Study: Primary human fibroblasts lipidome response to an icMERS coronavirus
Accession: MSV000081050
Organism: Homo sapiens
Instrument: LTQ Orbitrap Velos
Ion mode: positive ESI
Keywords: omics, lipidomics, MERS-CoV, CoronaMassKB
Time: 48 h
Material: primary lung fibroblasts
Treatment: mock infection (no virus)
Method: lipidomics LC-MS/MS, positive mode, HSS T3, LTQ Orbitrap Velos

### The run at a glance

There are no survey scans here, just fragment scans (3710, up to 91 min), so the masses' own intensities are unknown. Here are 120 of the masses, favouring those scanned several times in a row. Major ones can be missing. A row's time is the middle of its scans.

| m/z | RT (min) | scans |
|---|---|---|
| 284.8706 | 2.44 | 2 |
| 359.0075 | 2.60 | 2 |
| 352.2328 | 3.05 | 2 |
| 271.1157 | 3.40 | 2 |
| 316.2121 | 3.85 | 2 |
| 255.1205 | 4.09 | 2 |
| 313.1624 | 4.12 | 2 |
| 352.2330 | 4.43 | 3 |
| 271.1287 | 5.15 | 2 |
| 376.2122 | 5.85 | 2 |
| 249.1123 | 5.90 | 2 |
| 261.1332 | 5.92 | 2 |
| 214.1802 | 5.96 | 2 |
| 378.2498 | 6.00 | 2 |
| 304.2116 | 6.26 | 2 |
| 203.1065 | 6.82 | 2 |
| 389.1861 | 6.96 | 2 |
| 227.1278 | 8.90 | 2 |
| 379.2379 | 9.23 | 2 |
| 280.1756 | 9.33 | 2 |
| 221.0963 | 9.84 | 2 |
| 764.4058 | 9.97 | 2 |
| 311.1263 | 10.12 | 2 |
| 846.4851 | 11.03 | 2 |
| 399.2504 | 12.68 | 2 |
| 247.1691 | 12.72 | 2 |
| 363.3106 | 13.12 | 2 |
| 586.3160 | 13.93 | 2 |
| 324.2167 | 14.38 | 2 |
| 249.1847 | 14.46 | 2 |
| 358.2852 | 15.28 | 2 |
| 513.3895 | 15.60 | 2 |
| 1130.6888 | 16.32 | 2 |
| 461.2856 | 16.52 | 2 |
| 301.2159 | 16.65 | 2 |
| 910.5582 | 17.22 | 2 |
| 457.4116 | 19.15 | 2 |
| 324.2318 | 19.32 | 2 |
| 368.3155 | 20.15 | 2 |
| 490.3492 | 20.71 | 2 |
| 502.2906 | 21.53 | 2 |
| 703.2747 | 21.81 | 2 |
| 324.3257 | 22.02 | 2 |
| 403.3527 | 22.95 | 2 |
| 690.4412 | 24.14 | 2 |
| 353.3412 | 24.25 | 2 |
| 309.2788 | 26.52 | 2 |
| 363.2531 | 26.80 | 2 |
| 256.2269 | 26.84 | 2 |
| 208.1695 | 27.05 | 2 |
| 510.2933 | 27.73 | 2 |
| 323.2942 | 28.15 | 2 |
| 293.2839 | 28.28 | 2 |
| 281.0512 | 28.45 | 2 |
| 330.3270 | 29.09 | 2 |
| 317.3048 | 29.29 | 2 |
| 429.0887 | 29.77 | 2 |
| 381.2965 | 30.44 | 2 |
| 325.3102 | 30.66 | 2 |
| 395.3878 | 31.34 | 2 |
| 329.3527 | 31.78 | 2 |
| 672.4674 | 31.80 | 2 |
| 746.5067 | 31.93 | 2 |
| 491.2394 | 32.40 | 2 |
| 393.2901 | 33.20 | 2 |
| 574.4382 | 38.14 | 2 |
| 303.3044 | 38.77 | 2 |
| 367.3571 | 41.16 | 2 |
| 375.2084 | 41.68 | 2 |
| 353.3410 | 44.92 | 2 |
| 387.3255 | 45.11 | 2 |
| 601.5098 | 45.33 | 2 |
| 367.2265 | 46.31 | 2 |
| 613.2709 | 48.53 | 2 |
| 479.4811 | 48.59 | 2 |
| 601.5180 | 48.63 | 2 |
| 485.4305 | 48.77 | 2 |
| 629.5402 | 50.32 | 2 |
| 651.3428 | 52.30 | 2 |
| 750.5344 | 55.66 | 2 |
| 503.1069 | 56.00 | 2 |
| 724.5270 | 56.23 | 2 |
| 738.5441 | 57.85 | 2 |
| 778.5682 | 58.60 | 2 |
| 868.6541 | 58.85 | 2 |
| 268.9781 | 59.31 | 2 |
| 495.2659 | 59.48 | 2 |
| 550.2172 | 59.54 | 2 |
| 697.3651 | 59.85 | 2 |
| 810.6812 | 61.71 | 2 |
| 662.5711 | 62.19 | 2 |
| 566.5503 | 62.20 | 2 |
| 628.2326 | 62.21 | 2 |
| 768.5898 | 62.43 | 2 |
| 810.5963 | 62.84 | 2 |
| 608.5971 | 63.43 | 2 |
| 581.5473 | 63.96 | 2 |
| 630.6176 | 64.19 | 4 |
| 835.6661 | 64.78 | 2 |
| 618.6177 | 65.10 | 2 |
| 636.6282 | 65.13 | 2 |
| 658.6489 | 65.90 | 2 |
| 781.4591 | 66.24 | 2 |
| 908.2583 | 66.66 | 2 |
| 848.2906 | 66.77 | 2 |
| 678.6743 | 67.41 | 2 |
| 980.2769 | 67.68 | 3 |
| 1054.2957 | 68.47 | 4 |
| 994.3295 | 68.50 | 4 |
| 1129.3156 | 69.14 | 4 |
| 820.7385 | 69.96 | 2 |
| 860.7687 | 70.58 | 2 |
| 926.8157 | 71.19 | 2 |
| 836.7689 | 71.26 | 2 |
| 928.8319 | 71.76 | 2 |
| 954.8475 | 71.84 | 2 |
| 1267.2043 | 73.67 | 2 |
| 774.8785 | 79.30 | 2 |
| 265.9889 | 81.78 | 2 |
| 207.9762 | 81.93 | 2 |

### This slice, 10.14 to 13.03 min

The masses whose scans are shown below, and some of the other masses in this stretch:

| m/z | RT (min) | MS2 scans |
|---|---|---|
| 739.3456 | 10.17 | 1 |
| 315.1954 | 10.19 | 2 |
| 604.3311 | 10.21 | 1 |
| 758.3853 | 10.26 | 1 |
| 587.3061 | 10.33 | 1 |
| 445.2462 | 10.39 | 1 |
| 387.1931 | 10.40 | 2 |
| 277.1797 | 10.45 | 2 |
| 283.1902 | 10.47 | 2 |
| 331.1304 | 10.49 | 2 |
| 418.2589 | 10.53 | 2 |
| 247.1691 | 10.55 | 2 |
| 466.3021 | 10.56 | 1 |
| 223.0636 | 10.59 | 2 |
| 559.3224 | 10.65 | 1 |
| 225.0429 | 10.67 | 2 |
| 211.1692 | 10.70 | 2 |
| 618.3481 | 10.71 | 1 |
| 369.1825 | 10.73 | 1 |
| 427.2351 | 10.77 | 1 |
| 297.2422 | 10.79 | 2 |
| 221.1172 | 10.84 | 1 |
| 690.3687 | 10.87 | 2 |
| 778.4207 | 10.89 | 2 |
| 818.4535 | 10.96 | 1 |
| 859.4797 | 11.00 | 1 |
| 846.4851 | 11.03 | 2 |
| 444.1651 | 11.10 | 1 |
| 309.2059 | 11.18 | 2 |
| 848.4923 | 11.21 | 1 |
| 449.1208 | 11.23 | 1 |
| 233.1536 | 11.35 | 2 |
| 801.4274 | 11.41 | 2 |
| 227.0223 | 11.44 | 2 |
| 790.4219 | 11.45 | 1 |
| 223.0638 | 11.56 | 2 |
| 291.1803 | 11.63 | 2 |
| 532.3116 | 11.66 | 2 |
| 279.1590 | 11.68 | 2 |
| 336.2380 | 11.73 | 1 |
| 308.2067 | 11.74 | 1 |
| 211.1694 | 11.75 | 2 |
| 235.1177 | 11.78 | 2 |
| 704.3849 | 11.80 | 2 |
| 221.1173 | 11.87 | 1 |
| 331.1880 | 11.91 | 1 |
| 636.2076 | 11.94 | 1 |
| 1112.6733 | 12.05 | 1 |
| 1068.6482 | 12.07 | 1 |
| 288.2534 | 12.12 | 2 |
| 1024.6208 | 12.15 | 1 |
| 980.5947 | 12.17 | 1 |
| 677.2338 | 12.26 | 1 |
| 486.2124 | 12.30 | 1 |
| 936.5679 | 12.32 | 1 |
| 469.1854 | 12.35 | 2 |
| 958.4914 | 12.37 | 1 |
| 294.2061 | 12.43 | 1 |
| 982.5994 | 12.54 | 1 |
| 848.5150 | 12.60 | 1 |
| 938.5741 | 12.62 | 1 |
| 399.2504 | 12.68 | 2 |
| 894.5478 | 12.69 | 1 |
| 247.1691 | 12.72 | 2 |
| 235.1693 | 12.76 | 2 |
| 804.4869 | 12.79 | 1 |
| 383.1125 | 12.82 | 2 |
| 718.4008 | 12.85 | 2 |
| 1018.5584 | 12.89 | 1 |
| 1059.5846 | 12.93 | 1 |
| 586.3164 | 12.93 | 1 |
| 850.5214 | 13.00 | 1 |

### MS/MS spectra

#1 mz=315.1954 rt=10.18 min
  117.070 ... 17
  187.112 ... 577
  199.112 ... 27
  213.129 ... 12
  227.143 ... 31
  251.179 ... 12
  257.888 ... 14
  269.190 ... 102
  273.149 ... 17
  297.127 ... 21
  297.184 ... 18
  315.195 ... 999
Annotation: [M+H]+ of 1,4a-dimethyl-9-oxo-7-propan-2-yl-3,4,10,10a-tetrahydro-2H-phenanthrene-1-carboxylic acid (C20H26O3); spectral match. CC(C)c1ccc2c(c1)C(=O)CC1C(C)(C(=O)O)CCCC21C Isomers are not excluded. (Lipids and lipid-like molecules / Prenol lipids).
Peak assignments:
- 315.195 C20H27O3+ precursor
- 273.149 C17H21O3+ loss of C3H6
- 269.190 C19H25O+ loss of CH2O2
- 251.179 C19H23+ loss of CH2O2 + H2O
- 227.143 C16H19O+ loss of C4H8O2
- 199.112 C14H15O+
- 187.112 C13H15O+

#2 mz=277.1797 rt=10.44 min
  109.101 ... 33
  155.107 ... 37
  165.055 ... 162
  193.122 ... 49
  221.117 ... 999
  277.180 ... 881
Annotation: The ion is C17H25O3+.
Peak assignments:
- 277.180 C17H25O3+ precursor
- 221.117 C13H17O3+ loss of C4H8
- 193.122 C12H17O2+ loss of C5H8O
- 165.055 C9H9O3+

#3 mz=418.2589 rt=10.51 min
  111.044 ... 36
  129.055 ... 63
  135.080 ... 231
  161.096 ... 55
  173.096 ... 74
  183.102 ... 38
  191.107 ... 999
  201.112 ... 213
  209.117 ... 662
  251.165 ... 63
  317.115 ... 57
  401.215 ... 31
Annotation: The ion is C24H36NO5+. Class: Benzene and substituted derivatives.
Peak assignments:
- 251.165 C15H23O3+
- 209.117 C12H17O3+
- 201.112 C10H17O4+
- 191.107 C12H15O2+
- 173.096 C12H13O+
- 161.096 C11H13O+
- 135.080 C9H11O+
- 129.055 C6H9O3+

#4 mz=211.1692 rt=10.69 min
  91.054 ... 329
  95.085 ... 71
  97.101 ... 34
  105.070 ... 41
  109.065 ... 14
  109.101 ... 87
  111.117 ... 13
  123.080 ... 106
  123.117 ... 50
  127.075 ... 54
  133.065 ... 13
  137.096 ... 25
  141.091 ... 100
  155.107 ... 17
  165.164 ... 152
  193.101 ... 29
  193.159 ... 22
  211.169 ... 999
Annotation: C13H23O2+; most likely C13H22O2 as [M+H]+. No structure assigned.
Structure candidates for C13H22O2 [M+H]+, most likely first:
- 2-heptyl-3,4-dimethyl-2H-furan-5-one, CCCCCCCC1OC(=O)C(C)=C1C, p=18%
- 5-methyl-3-(5-methylheptyl)furan-2(5H)-one, CCC(C)CCCCC1=CC(C)OC1=O, p=7%
- not listed, p=75%
Peak assignments:
- 211.169 C13H23O2+ precursor
- 193.159 C13H21O+ loss of H2O
- 165.164 C12H21+ loss of CH2O2
- 155.107 C9H15O2+ loss of C4H8
- 141.091 C8H13O2+ loss of C5H10
- 137.096 C9H13O+ loss of C4H10O
- 127.075 C7H11O2+ loss of C6H12
- 123.117 C9H15+ loss of C4H8O2
- 123.080 C8H11O+ loss of C5H12O
- 109.101 C8H13+
- 109.065 C7H9O+
- 105.070 C8H9+
- 97.101 C7H13+
- 95.085 C7H11+
- 91.054 C7H7+

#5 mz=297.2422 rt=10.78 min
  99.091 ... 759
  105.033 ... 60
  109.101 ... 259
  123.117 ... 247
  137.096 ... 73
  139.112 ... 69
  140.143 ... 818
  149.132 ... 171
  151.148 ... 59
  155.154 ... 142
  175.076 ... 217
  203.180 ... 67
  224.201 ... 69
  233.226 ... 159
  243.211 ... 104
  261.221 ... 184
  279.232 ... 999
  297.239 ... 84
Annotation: The ion is C18H33O3+.
Peak assignments:
- 297.239 C18H33O3+ precursor
- 279.232 C18H31O2+ loss of H2O
- 261.221 C18H29O+ loss of 2 H2O
- 243.211 C18H27+ loss of 3 H2O
- 233.226 C17H29+ loss of CH2O2 + H2O
- 203.180 C15H23+
- 151.148 C11H19+
- 149.132 C11H17+
- 139.112 C9H15O+
- 137.096 C9H13O+
- 123.117 C9H15+
- 109.101 C8H13+
- 105.033 C7H5O+

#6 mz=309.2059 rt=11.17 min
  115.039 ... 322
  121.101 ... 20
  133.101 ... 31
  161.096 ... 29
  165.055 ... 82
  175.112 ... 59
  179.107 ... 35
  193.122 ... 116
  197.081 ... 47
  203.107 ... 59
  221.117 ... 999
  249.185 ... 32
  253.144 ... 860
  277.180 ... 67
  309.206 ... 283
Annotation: The ion is C18H29O4+.
Peak assignments:
- 309.206 C18H29O4+ precursor
- 277.180 C17H25O3+ loss of CH4O
- 253.144 C14H21O4+ loss of C4H8
- 221.117 C13H17O3+ loss of C5H12O
- 197.081 C10H13O4+
- 193.122 C12H17O2+
- 175.112 C12H15O+
- 165.055 C9H9O3+
- 115.039 C5H7O3+

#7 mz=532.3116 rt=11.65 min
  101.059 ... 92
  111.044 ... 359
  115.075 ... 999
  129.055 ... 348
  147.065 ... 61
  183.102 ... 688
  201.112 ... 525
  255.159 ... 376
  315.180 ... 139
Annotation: Formula only (level 4): ion C26H46NO10+; adduct uncertain.
Peak assignments:
- 315.180 C16H27O6+
- 255.159 C14H23O4+
- 201.112 C10H17O4+
- 183.102 C10H15O3+
- 147.065 C6H11O4+
- 129.055 C6H9O3+
- 115.075 C6H11O2+
- 111.044 C6H7O2+
- 101.059 C5H9O2+

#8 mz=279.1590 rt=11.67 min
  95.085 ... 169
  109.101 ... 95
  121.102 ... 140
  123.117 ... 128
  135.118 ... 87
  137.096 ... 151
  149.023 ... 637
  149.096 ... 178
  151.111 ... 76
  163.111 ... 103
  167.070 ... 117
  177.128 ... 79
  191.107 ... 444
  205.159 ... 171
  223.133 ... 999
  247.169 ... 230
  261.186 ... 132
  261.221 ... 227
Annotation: C16H23O4+; most likely C16H22O4 as [M+H]+. No structure assigned.
Structure candidates for C16H22O4 [M+H]+, most likely first:
- Dibutyl phthalate, CCCCOC(=O)c1ccccc1C(=O)OCCCC, p=8%
- Diisobutyl phthalate, CC(C)COC(=O)c1ccccc1C(=O)OCC(C)C, p=3%
- not listed, p=89%
Peak assignments:
- 223.133 C13H19O3+ loss of C3H4O
- 205.159 C14H21O+ loss of C2H2O3
- 191.107 C12H15O2+ loss of C4H8O2
- 167.070 C9H11O3+
- 163.111 C11H15O+
- 151.111 C10H15O+
- 149.096 C10H13O+
- 149.023 C8H5O3+
- 137.096 C9H13O+
- 135.118 C10H15+
- 123.117 C9H15+
- 121.102 C9H13+
- 109.101 C8H13+
- 95.085 C7H11+

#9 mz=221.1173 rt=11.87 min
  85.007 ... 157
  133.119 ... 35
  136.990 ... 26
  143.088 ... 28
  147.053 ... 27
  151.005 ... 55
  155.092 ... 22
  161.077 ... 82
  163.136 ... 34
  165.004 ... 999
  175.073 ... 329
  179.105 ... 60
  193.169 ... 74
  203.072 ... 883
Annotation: The ion is C13H17O3+. This scan alone may not settle the call. Much of the strong signal is not assigned to this ion.

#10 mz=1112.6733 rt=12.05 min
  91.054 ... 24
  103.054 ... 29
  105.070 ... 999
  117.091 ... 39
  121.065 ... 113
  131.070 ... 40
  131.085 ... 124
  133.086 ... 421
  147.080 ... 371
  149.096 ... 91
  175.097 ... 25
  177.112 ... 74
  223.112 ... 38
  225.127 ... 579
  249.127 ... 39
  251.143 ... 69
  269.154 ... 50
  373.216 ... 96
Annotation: Ion formula probably C58H98NO19+.
Peak assignments:
- 373.216 C26H29O2+
- 269.154 C18H21O2+
- 251.143 C18H19O+
- 225.127 C16H17O+
- 177.112 C8H17O4+
- 149.096 C10H13O+
- 147.080 C10H11O+
- 133.086 C6H13O3+
- 131.085 C10H11+
- 121.065 C8H9O+
- 105.070 C8H9+

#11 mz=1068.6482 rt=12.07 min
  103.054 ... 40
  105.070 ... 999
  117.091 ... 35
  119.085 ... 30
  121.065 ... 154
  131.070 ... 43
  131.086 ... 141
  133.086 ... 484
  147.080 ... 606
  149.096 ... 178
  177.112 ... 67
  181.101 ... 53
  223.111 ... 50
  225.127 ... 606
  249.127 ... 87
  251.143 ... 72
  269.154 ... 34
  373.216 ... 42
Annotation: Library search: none. No confident formula. By mass alone: 149.096 C10H13O+, 133.086 C6H13O3+, 131.086 C10H11+, 121.065 C8H9O+, 105.070 C8H9+.

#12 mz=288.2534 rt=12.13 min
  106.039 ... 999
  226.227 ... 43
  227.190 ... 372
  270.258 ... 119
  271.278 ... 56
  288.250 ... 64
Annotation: Ion formula probably C16H34NO3+. Much of the strong signal is not assigned to this ion.

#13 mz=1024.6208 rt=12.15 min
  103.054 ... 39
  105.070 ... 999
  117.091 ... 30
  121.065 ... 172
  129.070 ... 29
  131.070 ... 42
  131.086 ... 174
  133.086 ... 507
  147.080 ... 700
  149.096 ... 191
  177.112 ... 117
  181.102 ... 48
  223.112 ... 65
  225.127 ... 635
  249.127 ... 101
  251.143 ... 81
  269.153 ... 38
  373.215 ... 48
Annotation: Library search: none. No confident formula. By mass alone: 149.096 C10H13O+, 133.086 C6H13O3+, 131.086 C10H11+, 121.065 C8H9O+, 105.070 C8H9+.

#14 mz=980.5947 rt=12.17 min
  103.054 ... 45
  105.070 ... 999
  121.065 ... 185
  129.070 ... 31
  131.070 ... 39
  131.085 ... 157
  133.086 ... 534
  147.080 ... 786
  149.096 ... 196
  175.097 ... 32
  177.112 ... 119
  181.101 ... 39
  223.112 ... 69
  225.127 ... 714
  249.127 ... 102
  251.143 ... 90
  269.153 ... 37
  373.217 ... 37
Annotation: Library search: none. No confident formula. By mass alone: 149.096 C10H13O+, 133.086 C6H13O3+, 131.085 C10H11+, 121.065 C8H9O+, 105.070 C8H9+.

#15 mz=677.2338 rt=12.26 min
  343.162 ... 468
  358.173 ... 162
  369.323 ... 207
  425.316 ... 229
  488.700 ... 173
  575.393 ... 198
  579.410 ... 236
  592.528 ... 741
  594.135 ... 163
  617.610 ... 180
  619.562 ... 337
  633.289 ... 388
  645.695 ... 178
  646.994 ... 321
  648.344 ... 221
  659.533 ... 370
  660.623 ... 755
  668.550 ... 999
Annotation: Ion formula probably C35H37N2O12+. This ion alone may not settle the call. Much of the strong signal is not assigned to this ion.

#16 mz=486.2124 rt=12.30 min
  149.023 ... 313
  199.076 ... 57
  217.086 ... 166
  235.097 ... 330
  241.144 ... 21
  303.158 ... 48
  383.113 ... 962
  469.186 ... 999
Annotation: C26H32NO8+; most likely C26H28O8 as [M+NH4]+. No structure assigned.
Structure candidates for C26H28O8 [M+NH4]+, most likely first:
- CC1(C)COC(=O)c2ccc(cc2)C(=O)OCC(C)(C)COC(=O)c2ccc(cc2)C(=O)OC1, p=23%
- CC1(C)COC(=O)c2cccc(c2)C(=O)OCC(C)(C)COC(=O)c2cccc(c2)C(=O)OC1, p=20%
- CC1(C)COC(=O)c2ccccc2C(=O)OCC(C)(C)COC(=O)c2ccccc2C(=O)OC1, p=17%
- O=C1OCCCCCOC(=O)c2ccc(cc2)C(=O)OCCCCCOC(=O)c2ccc1cc2, p=4%
- not listed, p=36%
Peak assignments:
- 469.186 C26H29O8+ loss of NH3
- 383.113 C21H19O7+
- 303.158 C18H23O4+
- 235.097 C13H15O4+
- 217.086 C13H13O3+
- 199.076 C13H11O2+
- 149.023 C8H5O3+

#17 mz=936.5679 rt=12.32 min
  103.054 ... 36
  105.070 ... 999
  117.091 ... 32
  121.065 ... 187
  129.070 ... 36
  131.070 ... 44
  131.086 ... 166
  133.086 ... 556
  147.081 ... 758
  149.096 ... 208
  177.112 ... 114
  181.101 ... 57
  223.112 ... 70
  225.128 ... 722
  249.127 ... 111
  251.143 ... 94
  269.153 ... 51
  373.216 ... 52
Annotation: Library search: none. No confident formula. By mass alone: 149.096 C10H13O+, 133.086 C6H13O3+, 131.086 C10H11+, 121.065 C8H9O+, 105.070 C8H9+.

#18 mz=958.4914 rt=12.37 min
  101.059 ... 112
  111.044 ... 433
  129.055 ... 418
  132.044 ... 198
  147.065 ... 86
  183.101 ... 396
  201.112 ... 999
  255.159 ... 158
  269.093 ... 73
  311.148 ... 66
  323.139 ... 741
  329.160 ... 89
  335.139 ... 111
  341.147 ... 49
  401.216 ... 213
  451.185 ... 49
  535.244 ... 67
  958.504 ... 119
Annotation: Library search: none. No confident formula. By mass alone: 129.055 C6H9O3+, 111.044 C6H7O2+, 101.059 C5H9O2+.

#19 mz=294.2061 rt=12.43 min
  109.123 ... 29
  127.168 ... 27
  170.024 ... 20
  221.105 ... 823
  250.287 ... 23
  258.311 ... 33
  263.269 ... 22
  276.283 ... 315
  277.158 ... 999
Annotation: Ion formula probably C17H28NO3+. Much of the strong signal is not assigned to this ion.

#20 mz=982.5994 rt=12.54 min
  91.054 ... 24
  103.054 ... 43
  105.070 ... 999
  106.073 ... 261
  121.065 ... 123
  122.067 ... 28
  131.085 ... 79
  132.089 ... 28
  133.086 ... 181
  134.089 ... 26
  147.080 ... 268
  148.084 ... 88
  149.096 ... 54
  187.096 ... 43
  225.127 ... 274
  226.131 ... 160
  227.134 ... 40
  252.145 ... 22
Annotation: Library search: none. No confident formula. By mass alone: 149.096 C10H13O+, 133.086 C6H13O3+, 131.085 C10H11+, 121.065 C8H9O+, 105.070 C8H9+.

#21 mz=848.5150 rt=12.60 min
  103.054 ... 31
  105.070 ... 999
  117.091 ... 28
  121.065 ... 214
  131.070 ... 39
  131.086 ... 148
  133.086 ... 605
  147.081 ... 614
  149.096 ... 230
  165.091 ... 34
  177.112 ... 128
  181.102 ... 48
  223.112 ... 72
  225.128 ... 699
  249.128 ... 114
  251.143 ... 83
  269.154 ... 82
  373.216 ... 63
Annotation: Ion formula probably C46H74NO13+.
Peak assignments:
- 373.216 C26H29O2+
- 269.154 C18H21O2+
- 251.143 C18H19O+
- 249.128 C18H17O+
- 225.128 C16H17O+
- 223.112 C16H15O+
- 181.102 C14H13+
- 149.096 C10H13O+
- 147.081 C10H11O+
- 131.086 C10H11+
- 121.065 C8H9O+
- 105.070 C8H9+

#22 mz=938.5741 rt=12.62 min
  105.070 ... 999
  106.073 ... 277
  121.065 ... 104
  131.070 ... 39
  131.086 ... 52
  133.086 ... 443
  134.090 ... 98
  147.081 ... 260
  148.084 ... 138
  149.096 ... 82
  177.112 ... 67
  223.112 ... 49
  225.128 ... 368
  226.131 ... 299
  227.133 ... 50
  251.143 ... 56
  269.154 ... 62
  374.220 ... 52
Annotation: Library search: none. No confident formula. By mass alone: 149.096 C10H13O+, 133.086 C6H13O3+, 131.086 C10H11+, 121.065 C8H9O+, 105.070 C8H9+.

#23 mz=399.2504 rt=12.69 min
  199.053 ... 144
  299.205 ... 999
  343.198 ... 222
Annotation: The ion is C18H40O7P+. This scan alone may not settle the call.

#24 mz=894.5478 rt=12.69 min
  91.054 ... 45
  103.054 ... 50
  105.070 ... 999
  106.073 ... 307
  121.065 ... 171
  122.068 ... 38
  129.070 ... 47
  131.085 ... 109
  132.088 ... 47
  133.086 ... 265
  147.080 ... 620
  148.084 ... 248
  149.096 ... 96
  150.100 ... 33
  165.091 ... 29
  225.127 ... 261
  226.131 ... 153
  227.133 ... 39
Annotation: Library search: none. No confident formula. By mass alone: 133.086 C6H13O3+, 131.085 C10H11+, 121.065 C8H9O+, 105.070 C8H9+, 103.054 C8H7+.

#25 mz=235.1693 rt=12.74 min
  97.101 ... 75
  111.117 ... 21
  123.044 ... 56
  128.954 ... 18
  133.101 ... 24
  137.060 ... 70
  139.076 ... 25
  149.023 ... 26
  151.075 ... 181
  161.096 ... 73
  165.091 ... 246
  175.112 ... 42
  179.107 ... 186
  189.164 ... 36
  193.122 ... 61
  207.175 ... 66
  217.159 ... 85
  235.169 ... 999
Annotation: C15H23O2+; most likely C15H22O2 as [M+H]+. No structure assigned.
Peak assignments:
- 235.169 C15H23O2+ precursor
- 217.159 C15H21O+ loss of H2O
- 207.175 C14H23O+ loss of CO
- 193.122 C12H17O2+ loss of C3H6
- 189.164 C14H21+ loss of CH2O2
- 179.107 C11H15O2+ loss of C4H8
- 175.112 C12H15O+ loss of C3H8O
- 165.091 C10H13O2+ loss of C5H10
- 161.096 C11H13O+ loss of C4H10O
- 151.075 C9H11O2+ loss of C6H12
- 139.076 C8H11O2+ loss of C7H12
- 137.060 C8H9O2+ loss of C7H14
- 133.101 C10H13+
- 123.044 C7H7O2+
- 111.117 C8H15+
- 97.101 C7H13+

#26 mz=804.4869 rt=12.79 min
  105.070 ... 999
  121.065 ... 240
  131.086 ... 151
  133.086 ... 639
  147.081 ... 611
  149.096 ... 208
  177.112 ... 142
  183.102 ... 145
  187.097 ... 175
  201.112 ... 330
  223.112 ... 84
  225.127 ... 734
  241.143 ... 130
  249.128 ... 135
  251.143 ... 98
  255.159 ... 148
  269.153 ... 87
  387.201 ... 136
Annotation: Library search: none. No confident formula. By mass alone: 149.096 C10H13O+, 133.086 C6H13O3+, 131.086 C10H11+, 121.065 C8H9O+, 105.070 C8H9+.

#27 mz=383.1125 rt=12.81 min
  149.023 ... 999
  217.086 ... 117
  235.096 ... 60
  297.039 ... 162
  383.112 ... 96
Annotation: Ion formula probably C21H19O7+.
Peak assignments:
- 383.112 C21H19O7+ precursor
- 297.039 C16H9O6+ loss of C5H10O
- 235.096 C13H15O4+
- 217.086 C13H13O3+
- 149.023 C8H5O3+

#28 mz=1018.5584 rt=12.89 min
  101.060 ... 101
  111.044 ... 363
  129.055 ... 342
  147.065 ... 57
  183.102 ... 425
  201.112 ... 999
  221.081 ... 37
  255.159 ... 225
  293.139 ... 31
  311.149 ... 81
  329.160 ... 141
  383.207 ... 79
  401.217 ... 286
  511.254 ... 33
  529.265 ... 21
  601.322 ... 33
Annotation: C50H84NO20+; most likely C50H80O20 as [M+NH4]+. No structure assigned.
Structure candidates for C50H80O20 [M+NH4]+, most likely first:
- O=C1CCCCC(=O)OCCCCOC(=O)CCCCC(=O)OCCCCOC(=O)CCCCC(=O)OCCCCOC(=O)CCCCC(=O)OCCCCOC(=O)CCCCC(=O)OCCCCO1, p=17%
- not listed, p=83%
Peak assignments:
- 401.217 C20H33O8+
- 383.207 C20H31O7+
- 329.160 C16H25O7+
- 311.149 C16H23O6+
- 255.159 C14H23O4+
- 201.112 C10H17O4+
- 183.102 C10H15O3+
- 147.065 C6H11O4+
- 129.055 C6H9O3+
- 111.044 C6H7O2+
- 101.060 C5H9O2+

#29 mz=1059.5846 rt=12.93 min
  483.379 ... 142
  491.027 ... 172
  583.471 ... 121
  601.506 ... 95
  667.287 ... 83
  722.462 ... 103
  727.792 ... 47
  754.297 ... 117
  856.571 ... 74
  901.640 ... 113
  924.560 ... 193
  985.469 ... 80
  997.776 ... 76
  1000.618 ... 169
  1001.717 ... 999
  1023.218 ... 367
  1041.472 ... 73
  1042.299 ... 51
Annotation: Ion formula probably C52H87N2O20+. This ion alone may not settle the call. Much of the strong signal is not assigned to this ion.

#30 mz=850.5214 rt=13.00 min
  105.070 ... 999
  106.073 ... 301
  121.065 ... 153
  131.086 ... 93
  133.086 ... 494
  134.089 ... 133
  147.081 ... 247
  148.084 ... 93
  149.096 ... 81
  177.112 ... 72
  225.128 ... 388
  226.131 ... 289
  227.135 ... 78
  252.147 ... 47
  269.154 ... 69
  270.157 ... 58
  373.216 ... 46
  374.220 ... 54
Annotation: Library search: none. No confident formula. By mass alone: 149.096 C10H13O+, 133.086 C6H13O3+, 131.086 C10H11+, 121.065 C8H9O+, 105.070 C8H9+.

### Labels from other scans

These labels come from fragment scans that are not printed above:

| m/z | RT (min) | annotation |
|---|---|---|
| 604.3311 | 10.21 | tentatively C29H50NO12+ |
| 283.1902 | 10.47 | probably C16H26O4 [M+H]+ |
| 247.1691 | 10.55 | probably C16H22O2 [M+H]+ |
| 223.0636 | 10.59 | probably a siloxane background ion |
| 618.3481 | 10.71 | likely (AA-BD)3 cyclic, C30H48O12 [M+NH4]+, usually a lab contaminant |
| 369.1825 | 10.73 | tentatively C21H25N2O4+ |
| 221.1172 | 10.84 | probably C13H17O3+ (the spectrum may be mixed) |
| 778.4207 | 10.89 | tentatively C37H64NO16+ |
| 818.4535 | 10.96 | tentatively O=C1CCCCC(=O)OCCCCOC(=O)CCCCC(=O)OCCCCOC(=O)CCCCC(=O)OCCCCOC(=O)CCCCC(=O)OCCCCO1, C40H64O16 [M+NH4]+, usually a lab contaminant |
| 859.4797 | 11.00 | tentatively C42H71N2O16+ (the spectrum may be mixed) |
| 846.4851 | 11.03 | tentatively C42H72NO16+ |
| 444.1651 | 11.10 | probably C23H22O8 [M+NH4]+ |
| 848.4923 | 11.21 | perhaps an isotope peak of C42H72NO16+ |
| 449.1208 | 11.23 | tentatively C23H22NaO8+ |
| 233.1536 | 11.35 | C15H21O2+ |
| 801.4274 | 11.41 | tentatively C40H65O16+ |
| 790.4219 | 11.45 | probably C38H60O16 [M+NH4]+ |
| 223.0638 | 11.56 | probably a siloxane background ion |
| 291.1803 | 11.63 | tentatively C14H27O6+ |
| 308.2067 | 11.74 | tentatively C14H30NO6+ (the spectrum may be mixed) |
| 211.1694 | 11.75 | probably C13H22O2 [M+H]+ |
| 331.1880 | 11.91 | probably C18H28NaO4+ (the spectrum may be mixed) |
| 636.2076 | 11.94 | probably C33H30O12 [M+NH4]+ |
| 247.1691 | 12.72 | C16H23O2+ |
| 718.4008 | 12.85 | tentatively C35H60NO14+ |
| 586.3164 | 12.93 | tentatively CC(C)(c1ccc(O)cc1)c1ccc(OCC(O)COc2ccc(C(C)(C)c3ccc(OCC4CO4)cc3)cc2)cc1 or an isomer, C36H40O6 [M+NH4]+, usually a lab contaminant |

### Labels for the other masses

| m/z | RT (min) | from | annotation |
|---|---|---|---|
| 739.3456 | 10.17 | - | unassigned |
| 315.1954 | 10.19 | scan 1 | putatively 1,4a-dimethyl-9-oxo-7-propan-2-yl-3,4,10,10a-tetrahydro-2H-phenanthrene-1-carboxylic acid, C20H26O3 [M+H]+ |
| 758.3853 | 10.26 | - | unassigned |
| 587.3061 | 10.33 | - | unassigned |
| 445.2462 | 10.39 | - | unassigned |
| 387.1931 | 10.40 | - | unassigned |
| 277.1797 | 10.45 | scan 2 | C17H25O3+ |
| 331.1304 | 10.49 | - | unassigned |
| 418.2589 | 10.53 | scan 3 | C24H36NO5+ |
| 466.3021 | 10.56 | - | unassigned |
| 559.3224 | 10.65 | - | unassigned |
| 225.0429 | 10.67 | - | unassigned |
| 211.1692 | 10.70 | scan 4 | probably C13H22O2 [M+H]+ |
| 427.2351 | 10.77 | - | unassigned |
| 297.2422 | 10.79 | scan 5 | C18H33O3+ |
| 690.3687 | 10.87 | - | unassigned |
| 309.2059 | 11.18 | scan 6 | C18H29O4+ |
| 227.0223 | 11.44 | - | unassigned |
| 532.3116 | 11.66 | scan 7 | C26H46NO10+ |
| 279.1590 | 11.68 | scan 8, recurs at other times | probably C16H22O4 [M+H]+ (perhaps background, or a peak's tail) |
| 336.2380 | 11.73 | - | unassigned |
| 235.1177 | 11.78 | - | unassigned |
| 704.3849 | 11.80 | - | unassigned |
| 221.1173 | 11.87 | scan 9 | probably C13H17O3+ (the spectrum may be mixed) |
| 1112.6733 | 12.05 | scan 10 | tentatively C58H98NO19+, in a PEG-type series, so probably a contaminant |
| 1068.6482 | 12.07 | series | likely a PEG-type polymer or detergent, in a series 44.026 Da apart in neutral mass |
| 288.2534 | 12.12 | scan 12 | tentatively C16H34NO3+ (the spectrum may be mixed) |
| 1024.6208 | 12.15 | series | likely a PEG-type polymer or detergent, in a series 44.026 Da apart in neutral mass |
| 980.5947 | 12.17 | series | likely a PEG-type polymer or detergent, in a series 44.026 Da apart in neutral mass |
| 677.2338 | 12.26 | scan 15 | tentatively C35H37N2O12+ (the spectrum may be mixed) |
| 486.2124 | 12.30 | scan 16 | probably C26H28O8 [M+NH4]+ |
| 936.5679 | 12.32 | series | likely a PEG-type polymer or detergent, in a series 44.026 Da apart in neutral mass |
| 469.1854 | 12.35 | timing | probably [M+H]+ of the molecule that gives 486.2124 (C26H28O8) |
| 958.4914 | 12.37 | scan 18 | unassigned |
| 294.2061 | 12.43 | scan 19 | tentatively C17H28NO3+ (the spectrum may be mixed) |
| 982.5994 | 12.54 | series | likely a PEG-type polymer or detergent, in a series 44.026 Da apart in neutral mass |
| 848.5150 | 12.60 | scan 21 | tentatively C46H74NO13+ |
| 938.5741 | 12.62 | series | likely a PEG-type polymer or detergent, in a series 44.026 Da apart in neutral mass |
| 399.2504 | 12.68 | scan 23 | probably C18H40O7P+ |
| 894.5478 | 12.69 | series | likely a PEG-type polymer or detergent, in a series 44.026 Da apart in neutral mass |
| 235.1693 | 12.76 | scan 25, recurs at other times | probably C15H22O2 [M+H]+ (perhaps background, or a peak's tail) |
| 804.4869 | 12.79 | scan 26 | unassigned |
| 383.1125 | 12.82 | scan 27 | tentatively C21H19O7+ |
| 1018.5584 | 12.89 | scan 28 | probably C50H80O20 [M+NH4]+ |
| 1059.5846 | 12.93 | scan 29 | tentatively C52H87N2O20+ (the spectrum may be mixed) |
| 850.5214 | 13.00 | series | likely a PEG-type polymer or detergent, in a series 44.026 Da apart in neutral mass |

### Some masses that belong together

- At 12.30 min, 2 masses probably come from one molecule, C26H28O8: 486.2124 [M+NH4]+ and 469.1854 [M+H]+.